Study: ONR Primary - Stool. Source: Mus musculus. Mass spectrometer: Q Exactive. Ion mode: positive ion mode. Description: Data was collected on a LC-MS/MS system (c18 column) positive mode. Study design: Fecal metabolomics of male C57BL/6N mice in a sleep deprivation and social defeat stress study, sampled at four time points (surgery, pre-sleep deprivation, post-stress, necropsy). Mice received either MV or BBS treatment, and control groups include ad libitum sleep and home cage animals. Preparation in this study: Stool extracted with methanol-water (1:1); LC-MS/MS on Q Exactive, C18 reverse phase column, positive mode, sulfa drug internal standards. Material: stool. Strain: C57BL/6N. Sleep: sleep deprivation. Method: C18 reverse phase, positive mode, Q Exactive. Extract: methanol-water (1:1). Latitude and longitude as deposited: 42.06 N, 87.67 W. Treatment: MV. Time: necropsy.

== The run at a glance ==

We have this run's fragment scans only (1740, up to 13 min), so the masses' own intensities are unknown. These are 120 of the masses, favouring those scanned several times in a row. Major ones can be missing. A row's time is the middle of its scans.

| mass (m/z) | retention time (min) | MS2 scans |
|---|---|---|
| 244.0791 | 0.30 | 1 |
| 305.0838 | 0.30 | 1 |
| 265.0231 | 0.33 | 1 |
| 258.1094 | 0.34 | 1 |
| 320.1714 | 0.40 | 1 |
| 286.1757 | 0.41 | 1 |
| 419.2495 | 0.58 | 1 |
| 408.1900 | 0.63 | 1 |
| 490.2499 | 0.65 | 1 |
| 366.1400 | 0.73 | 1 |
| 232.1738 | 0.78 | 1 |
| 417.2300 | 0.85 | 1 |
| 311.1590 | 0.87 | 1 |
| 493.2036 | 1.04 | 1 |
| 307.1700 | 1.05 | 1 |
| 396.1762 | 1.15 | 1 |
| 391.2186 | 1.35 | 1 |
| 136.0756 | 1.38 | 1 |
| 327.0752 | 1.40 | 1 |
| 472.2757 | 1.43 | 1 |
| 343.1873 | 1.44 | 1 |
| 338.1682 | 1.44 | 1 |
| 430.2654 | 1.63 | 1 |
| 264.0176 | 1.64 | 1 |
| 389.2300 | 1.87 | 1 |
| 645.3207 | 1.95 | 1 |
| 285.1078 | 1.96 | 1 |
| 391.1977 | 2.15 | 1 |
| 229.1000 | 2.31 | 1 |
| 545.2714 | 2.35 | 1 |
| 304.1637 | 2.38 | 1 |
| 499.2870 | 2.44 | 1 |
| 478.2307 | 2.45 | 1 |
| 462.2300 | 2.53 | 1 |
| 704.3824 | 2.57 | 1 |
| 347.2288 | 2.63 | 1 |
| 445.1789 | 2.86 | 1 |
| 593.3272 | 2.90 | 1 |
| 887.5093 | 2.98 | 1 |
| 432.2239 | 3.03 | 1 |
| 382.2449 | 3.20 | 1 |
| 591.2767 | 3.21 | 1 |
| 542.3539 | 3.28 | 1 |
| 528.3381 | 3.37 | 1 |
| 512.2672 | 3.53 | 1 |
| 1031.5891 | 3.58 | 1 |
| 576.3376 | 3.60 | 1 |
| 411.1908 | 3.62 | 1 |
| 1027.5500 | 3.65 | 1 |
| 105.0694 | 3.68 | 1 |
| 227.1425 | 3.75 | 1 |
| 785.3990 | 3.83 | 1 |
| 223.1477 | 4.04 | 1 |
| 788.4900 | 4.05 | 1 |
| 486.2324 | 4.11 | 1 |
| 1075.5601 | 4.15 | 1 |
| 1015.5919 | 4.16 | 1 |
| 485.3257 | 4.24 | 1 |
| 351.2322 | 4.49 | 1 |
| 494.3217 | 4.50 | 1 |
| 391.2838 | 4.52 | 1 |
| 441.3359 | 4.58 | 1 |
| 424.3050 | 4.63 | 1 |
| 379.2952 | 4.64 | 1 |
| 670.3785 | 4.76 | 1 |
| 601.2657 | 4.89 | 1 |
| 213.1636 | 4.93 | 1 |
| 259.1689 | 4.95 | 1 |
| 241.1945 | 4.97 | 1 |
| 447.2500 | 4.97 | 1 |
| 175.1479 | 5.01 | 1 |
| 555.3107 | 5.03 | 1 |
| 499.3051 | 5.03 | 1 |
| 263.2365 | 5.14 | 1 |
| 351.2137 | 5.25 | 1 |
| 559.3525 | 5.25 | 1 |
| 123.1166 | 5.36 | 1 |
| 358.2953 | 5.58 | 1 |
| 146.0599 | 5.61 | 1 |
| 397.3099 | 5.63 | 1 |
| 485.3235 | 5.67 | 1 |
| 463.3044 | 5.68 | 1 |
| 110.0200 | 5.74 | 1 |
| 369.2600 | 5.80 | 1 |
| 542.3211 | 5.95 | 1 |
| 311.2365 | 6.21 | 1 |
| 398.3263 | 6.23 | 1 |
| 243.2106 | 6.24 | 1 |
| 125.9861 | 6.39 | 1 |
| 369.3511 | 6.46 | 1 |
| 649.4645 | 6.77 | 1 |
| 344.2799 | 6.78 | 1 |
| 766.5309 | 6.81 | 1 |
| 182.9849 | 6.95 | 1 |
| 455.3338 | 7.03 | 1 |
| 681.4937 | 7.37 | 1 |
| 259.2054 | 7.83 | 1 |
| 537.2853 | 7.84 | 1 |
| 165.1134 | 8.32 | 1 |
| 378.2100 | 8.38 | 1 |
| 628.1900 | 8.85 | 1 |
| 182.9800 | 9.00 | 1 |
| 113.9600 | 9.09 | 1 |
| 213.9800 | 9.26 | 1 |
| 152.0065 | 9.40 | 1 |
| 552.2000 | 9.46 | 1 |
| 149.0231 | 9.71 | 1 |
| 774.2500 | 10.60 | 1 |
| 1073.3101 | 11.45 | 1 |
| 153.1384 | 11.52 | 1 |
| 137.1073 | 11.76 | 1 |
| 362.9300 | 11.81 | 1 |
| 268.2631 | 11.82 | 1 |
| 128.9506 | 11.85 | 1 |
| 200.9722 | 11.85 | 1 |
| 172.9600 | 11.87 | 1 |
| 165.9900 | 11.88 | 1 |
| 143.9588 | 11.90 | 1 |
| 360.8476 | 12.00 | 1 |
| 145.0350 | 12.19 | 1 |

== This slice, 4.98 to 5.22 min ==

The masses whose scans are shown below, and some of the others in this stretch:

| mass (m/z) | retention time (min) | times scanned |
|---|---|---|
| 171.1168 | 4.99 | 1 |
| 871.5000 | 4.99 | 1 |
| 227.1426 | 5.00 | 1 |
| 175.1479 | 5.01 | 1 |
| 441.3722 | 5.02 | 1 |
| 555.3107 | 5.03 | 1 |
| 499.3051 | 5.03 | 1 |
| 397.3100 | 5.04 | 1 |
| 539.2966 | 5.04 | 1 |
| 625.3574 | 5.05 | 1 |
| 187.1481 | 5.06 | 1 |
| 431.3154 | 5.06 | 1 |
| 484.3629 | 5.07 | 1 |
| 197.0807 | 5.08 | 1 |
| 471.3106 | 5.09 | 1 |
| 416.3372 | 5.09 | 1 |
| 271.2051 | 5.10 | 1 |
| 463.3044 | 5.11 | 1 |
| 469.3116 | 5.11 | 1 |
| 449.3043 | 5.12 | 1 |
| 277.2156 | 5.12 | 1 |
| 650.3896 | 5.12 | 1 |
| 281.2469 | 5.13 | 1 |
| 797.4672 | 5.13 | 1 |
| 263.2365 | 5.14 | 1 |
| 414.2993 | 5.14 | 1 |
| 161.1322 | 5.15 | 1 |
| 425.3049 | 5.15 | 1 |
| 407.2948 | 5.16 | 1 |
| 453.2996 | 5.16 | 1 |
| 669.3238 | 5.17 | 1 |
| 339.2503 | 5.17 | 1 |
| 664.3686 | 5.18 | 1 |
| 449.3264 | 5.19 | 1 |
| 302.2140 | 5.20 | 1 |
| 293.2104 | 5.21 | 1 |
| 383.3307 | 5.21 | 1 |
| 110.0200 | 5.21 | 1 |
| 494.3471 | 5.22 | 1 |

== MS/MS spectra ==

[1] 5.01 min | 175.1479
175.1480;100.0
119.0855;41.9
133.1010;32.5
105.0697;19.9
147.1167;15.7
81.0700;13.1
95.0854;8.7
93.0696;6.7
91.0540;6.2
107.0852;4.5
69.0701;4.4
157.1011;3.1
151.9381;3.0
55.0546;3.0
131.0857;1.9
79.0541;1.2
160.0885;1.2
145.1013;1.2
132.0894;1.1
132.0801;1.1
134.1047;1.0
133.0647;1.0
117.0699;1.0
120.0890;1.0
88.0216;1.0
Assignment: Composition C13H19+; not identified further. Estimated probability 1.00.
Fragment ions:
55.0546 C4H7+
69.0701 C5H9+
81.0700 C6H9+ (loss of C7H10)
91.0540 C7H7+ (loss of C6H12)
93.0696 C7H9+ (loss of C6H10)
95.0854 C7H11+ (loss of C6H8)
105.0697 C8H9+ (loss of C5H10)
107.0852 C8H11+ (loss of C5H8)
119.0855 C9H11+ (loss of C4H8)
131.0857 C10H11+ (loss of C3H8)
133.1010 C10H13+ (loss of C3H6)
147.1167 C11H15+ (loss of C2H4)
175.1480 C13H19+ precursor
Chance of each structure for C13H20O [M+H-H2O]+:
2,5,5-trimethyl-1,3,6,7-tetrahydronaphthalen-2-ol, CC1(O)CC=C2C(=CCCC2(C)C)C1 0.12
CC1=CC2=CC(O)CC(C)(C)C2CC1 (in silico) 0.03
something else 0.85

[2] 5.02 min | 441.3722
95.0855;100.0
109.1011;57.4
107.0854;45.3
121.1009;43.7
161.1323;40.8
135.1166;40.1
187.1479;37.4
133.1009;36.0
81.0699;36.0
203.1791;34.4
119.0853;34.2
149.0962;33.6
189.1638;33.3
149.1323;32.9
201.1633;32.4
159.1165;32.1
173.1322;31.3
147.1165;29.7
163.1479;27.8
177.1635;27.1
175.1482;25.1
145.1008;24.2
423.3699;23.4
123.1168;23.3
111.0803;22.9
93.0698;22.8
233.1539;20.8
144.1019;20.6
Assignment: Composition C30H49O2+; not identified further. Estimated probability 1.00. Class: Prenol lipids.
Fragment ions:
81.0699 C6H9+
93.0698 C7H9+
95.0855 C7H11+
107.0854 C8H11+
109.1011 C8H13+
111.0803 C7H11O+
119.0853 C9H11+
121.1009 C9H13+
123.1168 C9H15+
133.1009 C10H13+
135.1166 C10H15+
145.1008 C11H13+
147.1165 C11H15+
149.0962 C10H13O+
149.1323 C11H17+
159.1165 C12H15+
161.1323 C12H17+
163.1479 C12H19+
173.1322 C13H17+
175.1482 C13H19+
177.1635 C13H21+
187.1479 C14H19+
189.1638 C14H21+
201.1633 C15H21+
203.1791 C15H23+
233.1539 C15H21O2+

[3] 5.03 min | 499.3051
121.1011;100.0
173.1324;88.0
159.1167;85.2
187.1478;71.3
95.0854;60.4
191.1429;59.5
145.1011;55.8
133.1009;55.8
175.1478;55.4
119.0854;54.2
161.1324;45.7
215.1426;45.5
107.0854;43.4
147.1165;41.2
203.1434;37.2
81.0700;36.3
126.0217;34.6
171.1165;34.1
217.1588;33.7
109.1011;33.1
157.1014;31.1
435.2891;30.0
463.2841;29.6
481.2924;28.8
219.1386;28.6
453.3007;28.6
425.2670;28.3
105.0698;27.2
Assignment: Composition C30H43O6+; not identified further. Estimated probability 1.00. Class: Prenol lipids.
Fragment ions:
81.0700 C6H9+
95.0854 C7H11+
105.0698 C8H9+
107.0854 C8H11+
109.1011 C8H13+
119.0854 C9H11+
121.1011 C9H13+
133.1009 C10H13+
145.1011 C11H13+
147.1165 C11H15+
157.1014 C12H13+
159.1167 C12H15+
161.1324 C12H17+
171.1165 C13H15+
173.1324 C13H17+
175.1478 C13H19+
187.1478 C14H19+
191.1429 C13H19O+
203.1434 C14H19O+
215.1426 C15H19O+
217.1588 C15H21O+
219.1386 C14H19O2+
425.2670 C27H37O4+ (loss of C3H6O2)
435.2891 C29H39O3+ (loss of CH2O2 + H2O)
453.3007 C29H41O4+ (loss of CH2O2)
463.2841 C30H39O4+ (loss of 2 H2O)
481.2924 C30H41O5+ (loss of H2O)

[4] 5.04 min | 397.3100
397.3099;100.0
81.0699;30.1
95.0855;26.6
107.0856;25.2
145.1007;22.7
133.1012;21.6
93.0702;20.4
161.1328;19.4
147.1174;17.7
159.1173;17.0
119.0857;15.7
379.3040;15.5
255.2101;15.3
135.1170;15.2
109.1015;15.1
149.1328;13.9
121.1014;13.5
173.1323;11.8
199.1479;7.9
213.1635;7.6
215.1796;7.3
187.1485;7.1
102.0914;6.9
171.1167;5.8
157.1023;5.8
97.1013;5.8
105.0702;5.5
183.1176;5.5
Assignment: Composition C27H41O2+; not identified further. Estimated probability 1.00. Class: Steroids and steroid derivatives.
Fragment ions:
81.0699 C6H9+
93.0702 C7H9+
95.0855 C7H11+
97.1013 C7H13+
105.0702 C8H9+
107.0856 C8H11+
109.1015 C8H13+
119.0857 C9H11+
121.1014 C9H13+
133.1012 C10H13+
135.1170 C10H15+
145.1007 C11H13+
147.1174 C11H15+
149.1328 C11H17+
159.1173 C12H15+
161.1328 C12H17+
171.1167 C13H15+
173.1323 C13H17+
183.1176 C14H15+
187.1485 C14H19+
199.1479 C15H19+
213.1635 C16H21+
215.1796 C16H23+
255.2101 C19H27+
397.3099 C27H41O2+ precursor
Chance of each structure:
3beta,7alpha-Dihydroxy-5-cholestenoate, CC(CCCC(C)C1CCC2C3C(O)C=C4CC(O)CCC4(C)C3CCC12C)C(=O)O as [M+H-2H2O]+ 0.22
CC(CCCC(C)C1CCC2C3C=CC4=CC(O)CCC4(C)C3CCC12C)C(=O)O as [M+H-H2O]+ 0.04
3beta,4beta-dihydroxycholest-5-en-26-oate, CC(CCCC(C)C1CCC2C3CC=C4C(O)C(O)CCC4(C)C3CCC12C)C(=O)O as [M+H-2H2O]+ 0.04
something else 0.70

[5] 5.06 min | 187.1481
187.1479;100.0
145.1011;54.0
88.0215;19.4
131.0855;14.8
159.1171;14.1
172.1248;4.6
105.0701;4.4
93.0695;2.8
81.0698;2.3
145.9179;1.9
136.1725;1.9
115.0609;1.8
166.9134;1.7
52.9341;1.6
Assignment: Composition C14H19+; not identified further. Estimated probability 1.00.
Fragment ions:
81.0698 C6H9+
93.0695 C7H9+ (loss of C7H10)
105.0701 C8H9+ (loss of C6H10)
131.0855 C10H11+ (loss of C4H8)
145.1011 C11H13+ (loss of C3H6)
159.1171 C12H15+ (loss of C2H4)
187.1479 C14H19+ precursor

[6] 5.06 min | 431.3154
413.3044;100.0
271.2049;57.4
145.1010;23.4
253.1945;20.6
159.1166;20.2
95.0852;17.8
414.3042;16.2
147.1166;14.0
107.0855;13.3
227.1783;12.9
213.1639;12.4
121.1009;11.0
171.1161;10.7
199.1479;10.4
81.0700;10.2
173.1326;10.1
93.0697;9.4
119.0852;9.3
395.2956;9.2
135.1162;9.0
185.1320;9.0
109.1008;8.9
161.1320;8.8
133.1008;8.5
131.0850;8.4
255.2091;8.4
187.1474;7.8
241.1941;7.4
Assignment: Composition C27H43O4+; not identified further. Estimated probability 1.00.
Fragment ions:
81.0700 C6H9+
93.0697 C7H9+
95.0852 C7H11+
107.0855 C8H11+
109.1008 C8H13+
119.0852 C9H11+
121.1009 C9H13+
131.0850 C10H11+
133.1008 C10H13+
135.1162 C10H15+
145.1010 C11H13+
147.1166 C11H15+
159.1166 C12H15+
161.1320 C12H17+
171.1161 C13H15+
173.1326 C13H17+
185.1320 C14H17+
187.1474 C14H19+
199.1479 C15H19+
213.1639 C16H21+
227.1783 C17H23+
241.1941 C18H25+
253.1945 C19H25+
271.2049 C19H27O+
395.2956 C27H39O2+ (loss of 2 H2O)
413.3044 C27H41O3+ (loss of H2O)

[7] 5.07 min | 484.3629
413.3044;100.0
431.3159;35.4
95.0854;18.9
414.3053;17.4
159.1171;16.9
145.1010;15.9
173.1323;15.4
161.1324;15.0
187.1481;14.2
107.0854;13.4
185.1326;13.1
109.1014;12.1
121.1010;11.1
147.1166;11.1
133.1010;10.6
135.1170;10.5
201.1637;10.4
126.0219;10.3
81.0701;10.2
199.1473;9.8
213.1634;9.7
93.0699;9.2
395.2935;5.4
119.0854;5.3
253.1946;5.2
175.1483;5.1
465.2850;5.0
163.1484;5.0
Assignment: C27H50NO6+; most likely C27H46O6 as [M+NH4]+. No structure assigned. Estimated probability 0.97. Class: Steroids and steroid derivatives.
Fragment ions:
81.0701 C6H9+
93.0699 C7H9+
95.0854 C7H11+
107.0854 C8H11+
109.1014 C8H13+
119.0854 C9H11+
121.1010 C9H13+
133.1010 C10H13+
135.1170 C10H15+
145.1010 C11H13+
147.1166 C11H15+
159.1171 C12H15+
161.1324 C12H17+
163.1484 C12H19+
173.1323 C13H17+
175.1483 C13H19+
185.1326 C14H17+
187.1481 C14H19+
199.1473 C15H19+
201.1637 C15H21+
213.1634 C16H21+
253.1946 C19H25+
395.2935 C27H39O2+
413.3044 C27H41O3+
431.3159 C27H43O4+ (loss of 2 H2O + NH3)
Chance of each structure for C27H46O6 [M+NH4]+:
CC(CCC(O)C(C)C(=O)O)C1CCC2C3C(O)CC4CC(O)CCC4(C)C3CC(O)C12C 0.09
CC(CCCC(CO)C(=O)O)C1CCC2C3C(O)CC4CC(O)CCC4(C)C3CC(O)C12C 0.08
CC(CCCC(C)C1CCC2C3C(O)CC4CC(O)CC(O)C4(C)C3CC(O)C12C)C(=O)O 0.03
something else 0.80

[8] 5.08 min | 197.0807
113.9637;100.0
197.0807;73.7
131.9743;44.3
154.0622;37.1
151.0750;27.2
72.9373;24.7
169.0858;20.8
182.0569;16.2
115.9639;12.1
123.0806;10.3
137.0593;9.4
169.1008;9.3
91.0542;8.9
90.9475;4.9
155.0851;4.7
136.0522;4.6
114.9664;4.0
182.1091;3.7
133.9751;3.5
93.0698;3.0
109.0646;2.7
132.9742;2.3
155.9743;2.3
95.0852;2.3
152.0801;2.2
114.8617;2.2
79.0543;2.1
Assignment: C10H13O4+; most likely C10H12O4 as [M+H]+. No structure assigned.

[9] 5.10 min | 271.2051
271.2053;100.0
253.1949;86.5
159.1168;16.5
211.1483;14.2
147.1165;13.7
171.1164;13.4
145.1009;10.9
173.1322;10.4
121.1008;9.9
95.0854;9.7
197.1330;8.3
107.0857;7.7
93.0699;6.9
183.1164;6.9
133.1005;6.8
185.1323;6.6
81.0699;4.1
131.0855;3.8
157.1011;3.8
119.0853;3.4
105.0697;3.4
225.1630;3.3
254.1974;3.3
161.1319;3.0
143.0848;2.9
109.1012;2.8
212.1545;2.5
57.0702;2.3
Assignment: Composition C19H27O+; not identified further. Estimated probability 1.00. Class: Steroids and steroid derivatives.
Fragment ions:
81.0699 C6H9+
93.0699 C7H9+
95.0854 C7H11+
107.0857 C8H11+
121.1008 C9H13+
131.0855 C10H11+
133.1005 C10H13+
145.1009 C11H13+
147.1165 C11H15+
157.1011 C12H13+
159.1168 C12H15+
171.1164 C13H15+
173.1322 C13H17+ (loss of C6H10O)
183.1164 C14H15+ (loss of C5H12O)
185.1323 C14H17+ (loss of C5H10O)
197.1330 C15H17+ (loss of C4H10O)
211.1483 C16H19+ (loss of C3H8O)
253.1949 C19H25+ (loss of H2O)
271.2053 C19H27O+ precursor

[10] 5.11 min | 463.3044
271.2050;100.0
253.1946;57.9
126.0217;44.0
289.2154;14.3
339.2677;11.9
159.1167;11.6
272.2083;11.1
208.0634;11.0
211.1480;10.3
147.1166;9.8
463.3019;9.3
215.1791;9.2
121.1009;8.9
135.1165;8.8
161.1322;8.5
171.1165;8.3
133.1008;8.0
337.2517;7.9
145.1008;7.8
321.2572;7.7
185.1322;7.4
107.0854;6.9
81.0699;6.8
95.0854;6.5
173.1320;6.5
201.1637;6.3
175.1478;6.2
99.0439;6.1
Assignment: C27H43O6+; most likely C27H42O6 as [M+H]+. No structure assigned. Estimated probability 0.97.
Fragment ions:
81.0699 C6H9+
95.0854 C7H11+
99.0439 C5H7O2+
107.0854 C8H11+
121.1009 C9H13+
133.1008 C10H13+
135.1165 C10H15+
145.1008 C11H13+
147.1166 C11H15+
159.1167 C12H15+
161.1322 C12H17+
171.1165 C13H15+
173.1320 C13H17+
175.1478 C13H19+
185.1322 C14H17+
201.1637 C15H21+
211.1480 C16H19+
215.1791 C16H23+
253.1946 C19H25+
271.2050 C19H27O+
289.2154 C19H29O2+
321.2572 C24H33+
337.2517 C24H33O+
339.2677 C24H35O+
463.3019 C27H43O6+ precursor

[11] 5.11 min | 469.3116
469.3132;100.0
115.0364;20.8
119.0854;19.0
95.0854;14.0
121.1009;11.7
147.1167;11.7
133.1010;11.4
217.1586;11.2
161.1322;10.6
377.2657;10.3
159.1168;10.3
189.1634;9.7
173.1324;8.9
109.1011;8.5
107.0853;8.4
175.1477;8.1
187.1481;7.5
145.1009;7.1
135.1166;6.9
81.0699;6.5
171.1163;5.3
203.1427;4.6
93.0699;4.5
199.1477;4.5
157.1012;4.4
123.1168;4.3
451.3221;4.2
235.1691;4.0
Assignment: Small ions: 173.1324 C13H17+, 171.1163 C13H15+, 161.1322 C12H17+, 159.1168 C12H15+, 157.1012 C12H13+, 147.1167 C11H15+, 145.1009 C11H13+, 135.1166 C10H15+, 133.1010 C10H13+, 123.1168 C9H15+, 121.1009 C9H13+, 119.0854 C9H11+, 109.1011 C8H13+, 107.0853 C8H11+, 95.0854 C7H11+, 93.0699 C7H9+, 81.0699 C6H9+.

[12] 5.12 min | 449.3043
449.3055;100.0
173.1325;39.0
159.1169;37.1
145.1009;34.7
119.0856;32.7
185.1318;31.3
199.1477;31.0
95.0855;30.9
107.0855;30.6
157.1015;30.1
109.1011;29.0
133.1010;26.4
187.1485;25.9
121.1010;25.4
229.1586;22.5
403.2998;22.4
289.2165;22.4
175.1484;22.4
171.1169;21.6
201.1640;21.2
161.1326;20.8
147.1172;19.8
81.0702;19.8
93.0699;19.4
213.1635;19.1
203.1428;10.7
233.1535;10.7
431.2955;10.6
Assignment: Composition C30H41O3+; not identified further. Estimated probability 1.00.
Fragment ions:
81.0702 C6H9+
93.0699 C7H9+
95.0855 C7H11+
107.0855 C8H11+
109.1011 C8H13+
119.0856 C9H11+
121.1010 C9H13+
133.1010 C10H13+
145.1009 C11H13+
147.1172 C11H15+
157.1015 C12H13+
159.1169 C12H15+
161.1326 C12H17+
171.1169 C13H15+
173.1325 C13H17+
175.1484 C13H19+
185.1318 C14H17+
187.1485 C14H19+
199.1477 C15H19+
201.1640 C15H21+
203.1428 C14H19O+
213.1635 C16H21+
229.1586 C16H21O+
233.1535 C15H21O2+
289.2165 C19H29O2+
403.2998 C29H39O+ (loss of CH2O2)
431.2955 C30H39O2+ (loss of H2O)
449.3055 C30H41O3+ precursor

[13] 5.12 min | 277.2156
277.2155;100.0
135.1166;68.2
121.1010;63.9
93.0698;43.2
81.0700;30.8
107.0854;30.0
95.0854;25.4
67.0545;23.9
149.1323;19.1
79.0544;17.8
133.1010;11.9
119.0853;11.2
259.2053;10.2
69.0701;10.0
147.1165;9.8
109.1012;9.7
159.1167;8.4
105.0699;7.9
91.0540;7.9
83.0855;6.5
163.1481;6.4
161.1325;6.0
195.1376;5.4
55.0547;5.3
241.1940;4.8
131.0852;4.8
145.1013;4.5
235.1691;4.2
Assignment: Composition C18H29O2+; not identified further. Estimated probability 1.00.
Fragment ions:
55.0547 C4H7+
67.0545 C5H7+
69.0701 C5H9+
79.0544 C6H7+
81.0700 C6H9+
83.0855 C6H11+
91.0540 C7H7+
93.0698 C7H9+
95.0854 C7H11+
105.0699 C8H9+
107.0854 C8H11+
109.1012 C8H13+
119.0853 C9H11+
121.1010 C9H13+
131.0852 C10H11+
133.1010 C10H13+
135.1166 C10H15+
145.1013 C11H13+
147.1165 C11H15+
149.1323 C11H17+
159.1167 C12H15+
161.1325 C12H17+
163.1481 C12H19+
195.1376 C12H19O2+ (loss of C6H10)
235.1691 C15H23O2+ (loss of C3H6)
241.1940 C18H25+ (loss of 2 H2O)
259.2053 C18H27O+ (loss of H2O)
277.2155 C18H29O2+ precursor

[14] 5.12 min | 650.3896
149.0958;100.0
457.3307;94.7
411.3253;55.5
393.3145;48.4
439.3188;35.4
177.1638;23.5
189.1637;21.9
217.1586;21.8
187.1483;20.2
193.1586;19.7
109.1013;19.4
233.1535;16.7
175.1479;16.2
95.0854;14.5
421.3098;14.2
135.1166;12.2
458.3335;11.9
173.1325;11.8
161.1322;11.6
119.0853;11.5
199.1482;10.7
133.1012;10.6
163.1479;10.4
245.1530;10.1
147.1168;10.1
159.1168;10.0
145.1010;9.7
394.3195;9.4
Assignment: C35H56NO10+; most likely C35H52O10 as [M+NH4]+. No structure assigned. Estimated probability 0.91.
Fragment ions:
95.0854 C7H11+
109.1013 C8H13+
119.0853 C9H11+
133.1012 C10H13+
135.1166 C10H15+
145.1010 C11H13+
147.1168 C11H15+
149.0958 C10H13O+
159.1168 C12H15+
161.1322 C12H17+
163.1479 C12H19+
173.1325 C13H17+
175.1479 C13H19+
177.1638 C13H21+
187.1483 C14H19+
189.1637 C14H21+
193.1586 C13H21O+
199.1482 C15H19+
217.1586 C15H21O+
233.1535 C15H21O2+
245.1530 C16H21O2+
393.3145 C28H41O+
411.3253 C28H43O2+
421.3098 C29H41O2+
439.3188 C29H43O3+
457.3307 C29H45O4+

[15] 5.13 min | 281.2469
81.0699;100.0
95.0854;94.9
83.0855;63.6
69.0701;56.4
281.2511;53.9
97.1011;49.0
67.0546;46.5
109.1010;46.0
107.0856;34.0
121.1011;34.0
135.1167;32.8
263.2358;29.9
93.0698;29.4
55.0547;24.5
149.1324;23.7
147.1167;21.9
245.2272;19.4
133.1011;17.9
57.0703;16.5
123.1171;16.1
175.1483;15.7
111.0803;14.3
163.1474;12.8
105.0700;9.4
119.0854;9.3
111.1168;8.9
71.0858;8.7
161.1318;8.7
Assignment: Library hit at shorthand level: FA 18:2 | C18H32O2 | [M+H]+. (fatty acid).
Fragment ions:
57.0703 C4H9+
67.0546 C5H7+
69.0701 C5H9+
71.0858 C5H11+
81.0699 C6H9+
83.0855 C6H11+
93.0698 C7H9+
95.0854 C7H11+
97.1011 C7H13+
105.0700 C8H9+
107.0856 C8H11+
109.1010 C8H13+
111.0803 C7H11O+
111.1168 C8H15+
119.0854 C9H11+
121.1011 C9H13+
123.1171 C9H15+
133.1011 C10H13+
135.1167 C10H15+
147.1167 C11H15+
149.1324 C11H17+
163.1474 C12H19+
263.2358 C18H31O+ (loss of H2O)

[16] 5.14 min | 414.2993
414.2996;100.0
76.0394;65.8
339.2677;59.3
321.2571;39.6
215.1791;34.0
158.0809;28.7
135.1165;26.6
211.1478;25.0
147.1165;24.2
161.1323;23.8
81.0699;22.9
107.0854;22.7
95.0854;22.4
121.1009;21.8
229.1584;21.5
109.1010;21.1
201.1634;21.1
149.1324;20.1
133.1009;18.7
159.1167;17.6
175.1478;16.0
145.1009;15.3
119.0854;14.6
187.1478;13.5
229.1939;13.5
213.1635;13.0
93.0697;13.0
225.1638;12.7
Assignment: C26H43NO5, seen as [M+H-2H2O]+. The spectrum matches Glycoursodeoxycholic acid, CC(CCC(=O)NCC(=O)O)C1CCC2C3C(O)CC4CC(O)CCC4(C)C3CCC12C (MSI level 2). Alternative with the same formula: glycodeoxycholic acid (CC(CCC(=O)NCC(=O)O)C1CCC2C3CCC4CC(O)CCC4(C)C3CC(O)C12C).
Fragment ions:
76.0394 C2H6NO2+
81.0699 C6H9+
93.0697 C7H9+
95.0854 C7H11+
107.0854 C8H11+
109.1010 C8H13+
119.0854 C9H11+
121.1009 C9H13+
133.1009 C10H13+
135.1165 C10H15+
145.1009 C11H13+
147.1165 C11H15+
149.1324 C11H17+
158.0809 C7H12NO3+
159.1167 C12H15+
161.1323 C12H17+
175.1478 C13H19+
187.1478 C14H19+
201.1634 C15H21+
211.1478 C16H19+
213.1635 C16H21+
215.1791 C16H23+
225.1638 C17H21+
229.1584 C16H21O+
229.1939 C17H25+
321.2571 C24H33+ (loss of C2H7NO3)
339.2677 C24H35O+ (loss of C2H5NO2)
414.2996 C26H40NO3+ precursor

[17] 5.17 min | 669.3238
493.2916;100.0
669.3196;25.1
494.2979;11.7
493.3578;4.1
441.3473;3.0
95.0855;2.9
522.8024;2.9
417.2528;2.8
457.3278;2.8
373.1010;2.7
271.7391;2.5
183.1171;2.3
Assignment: Best ion formula, uncertain: C35H50NaO11+. Estimated probability 0.77.
Fragment ions:
493.2916 C29H42NaO5+
669.3196 C35H50NaO11+ precursor

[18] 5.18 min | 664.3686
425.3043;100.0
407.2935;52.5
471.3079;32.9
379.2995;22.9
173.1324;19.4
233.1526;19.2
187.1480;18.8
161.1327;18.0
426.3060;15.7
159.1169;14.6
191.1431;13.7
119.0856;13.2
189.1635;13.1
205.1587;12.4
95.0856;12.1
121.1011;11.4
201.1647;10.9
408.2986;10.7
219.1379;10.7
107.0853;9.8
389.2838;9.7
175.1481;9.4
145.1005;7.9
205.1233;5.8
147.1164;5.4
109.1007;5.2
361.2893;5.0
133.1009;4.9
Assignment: C35H54NO11+; most likely C35H50O11 as [M+NH4]+. No structure assigned. Estimated probability 0.97.
Fragment ions:
95.0856 C7H11+
107.0853 C8H11+
109.1007 C8H13+
119.0856 C9H11+
121.1011 C9H13+
133.1009 C10H13+
145.1005 C11H13+
147.1164 C11H15+
159.1169 C12H15+
161.1327 C12H17+
173.1324 C13H17+
175.1481 C13H19+
187.1480 C14H19+
189.1635 C14H21+
191.1431 C13H19O+
205.1587 C14H21O+
219.1379 C14H19O2+
233.1526 C15H21O2+
361.2893 C27H37+
379.2995 C27H39O+
389.2838 C28H37O+
407.2935 C28H39O2+
425.3043 C28H41O3+

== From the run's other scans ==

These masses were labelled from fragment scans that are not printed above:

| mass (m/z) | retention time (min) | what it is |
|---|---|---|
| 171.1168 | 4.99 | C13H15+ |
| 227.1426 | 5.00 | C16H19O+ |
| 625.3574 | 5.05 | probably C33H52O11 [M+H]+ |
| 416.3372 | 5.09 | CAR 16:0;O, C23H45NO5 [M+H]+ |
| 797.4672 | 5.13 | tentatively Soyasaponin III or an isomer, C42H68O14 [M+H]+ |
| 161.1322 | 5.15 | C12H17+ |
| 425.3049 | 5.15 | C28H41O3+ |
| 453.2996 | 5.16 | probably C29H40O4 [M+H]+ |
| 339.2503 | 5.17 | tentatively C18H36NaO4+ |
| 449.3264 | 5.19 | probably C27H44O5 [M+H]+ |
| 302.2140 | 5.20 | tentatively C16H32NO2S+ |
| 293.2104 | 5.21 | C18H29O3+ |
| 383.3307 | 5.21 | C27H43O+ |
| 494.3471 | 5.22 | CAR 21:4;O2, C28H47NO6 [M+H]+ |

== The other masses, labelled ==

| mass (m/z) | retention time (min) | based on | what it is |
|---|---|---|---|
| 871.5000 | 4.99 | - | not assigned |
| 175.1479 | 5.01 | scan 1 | C13H19+ |
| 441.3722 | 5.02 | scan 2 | C30H49O2+ |
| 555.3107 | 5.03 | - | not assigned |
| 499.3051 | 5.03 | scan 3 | C30H43O6+ |
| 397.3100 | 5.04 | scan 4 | C27H41O2+ |
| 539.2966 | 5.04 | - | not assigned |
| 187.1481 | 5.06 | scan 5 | C14H19+ |
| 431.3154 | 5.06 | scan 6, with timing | probably [M+H-2H2O]+ of the molecule that gives 484.3629 (C27H46O6) |
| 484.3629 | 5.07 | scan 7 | probably C27H46O6 [M+NH4]+ |
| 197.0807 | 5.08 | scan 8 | probably C10H12O4 [M+H]+ |
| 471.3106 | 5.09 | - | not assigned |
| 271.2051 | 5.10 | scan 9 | C19H27O+ |
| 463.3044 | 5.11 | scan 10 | probably C27H42O6 [M+H]+ |
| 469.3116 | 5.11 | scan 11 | not assigned |
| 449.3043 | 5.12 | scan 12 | C30H41O3+ |
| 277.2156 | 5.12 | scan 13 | C18H29O2+ |
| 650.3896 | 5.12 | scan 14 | probably C35H52O10 [M+NH4]+ |
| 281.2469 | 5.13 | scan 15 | putatively FA 18:2, C18H32O2 [M+H]+ |
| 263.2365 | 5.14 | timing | probably [M+H-H2O]+ of the molecule that gives 281.2469 (putatively FA 18:2) |
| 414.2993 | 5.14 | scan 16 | putatively Glycoursodeoxycholic acid or an isomer, C26H43NO5 [M+H-2H2O]+ |
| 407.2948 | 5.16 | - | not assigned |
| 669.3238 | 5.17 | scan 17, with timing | probably [M+Na]+ of the molecule that gives 664.3686 (C35H50O11) |
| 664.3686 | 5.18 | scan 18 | probably C35H50O11 [M+NH4]+ |
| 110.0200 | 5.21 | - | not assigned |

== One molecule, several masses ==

- At 5.07 min, 2 masses probably come from one molecule, C27H46O6: 484.3629 [M+NH4]+ and 431.3154 [M+H-2H2O]+.
- At 5.13 min, 2 masses probably come from one molecule, putatively FA 18:2 (C18H32O2): 281.2469 [M+H]+ and 263.2365 [M+H-H2O]+.
- At 5.18 min, 2 masses probably come from one molecule, C35H50O11: 664.3686 [M+NH4]+ and 669.3238 [M+Na]+.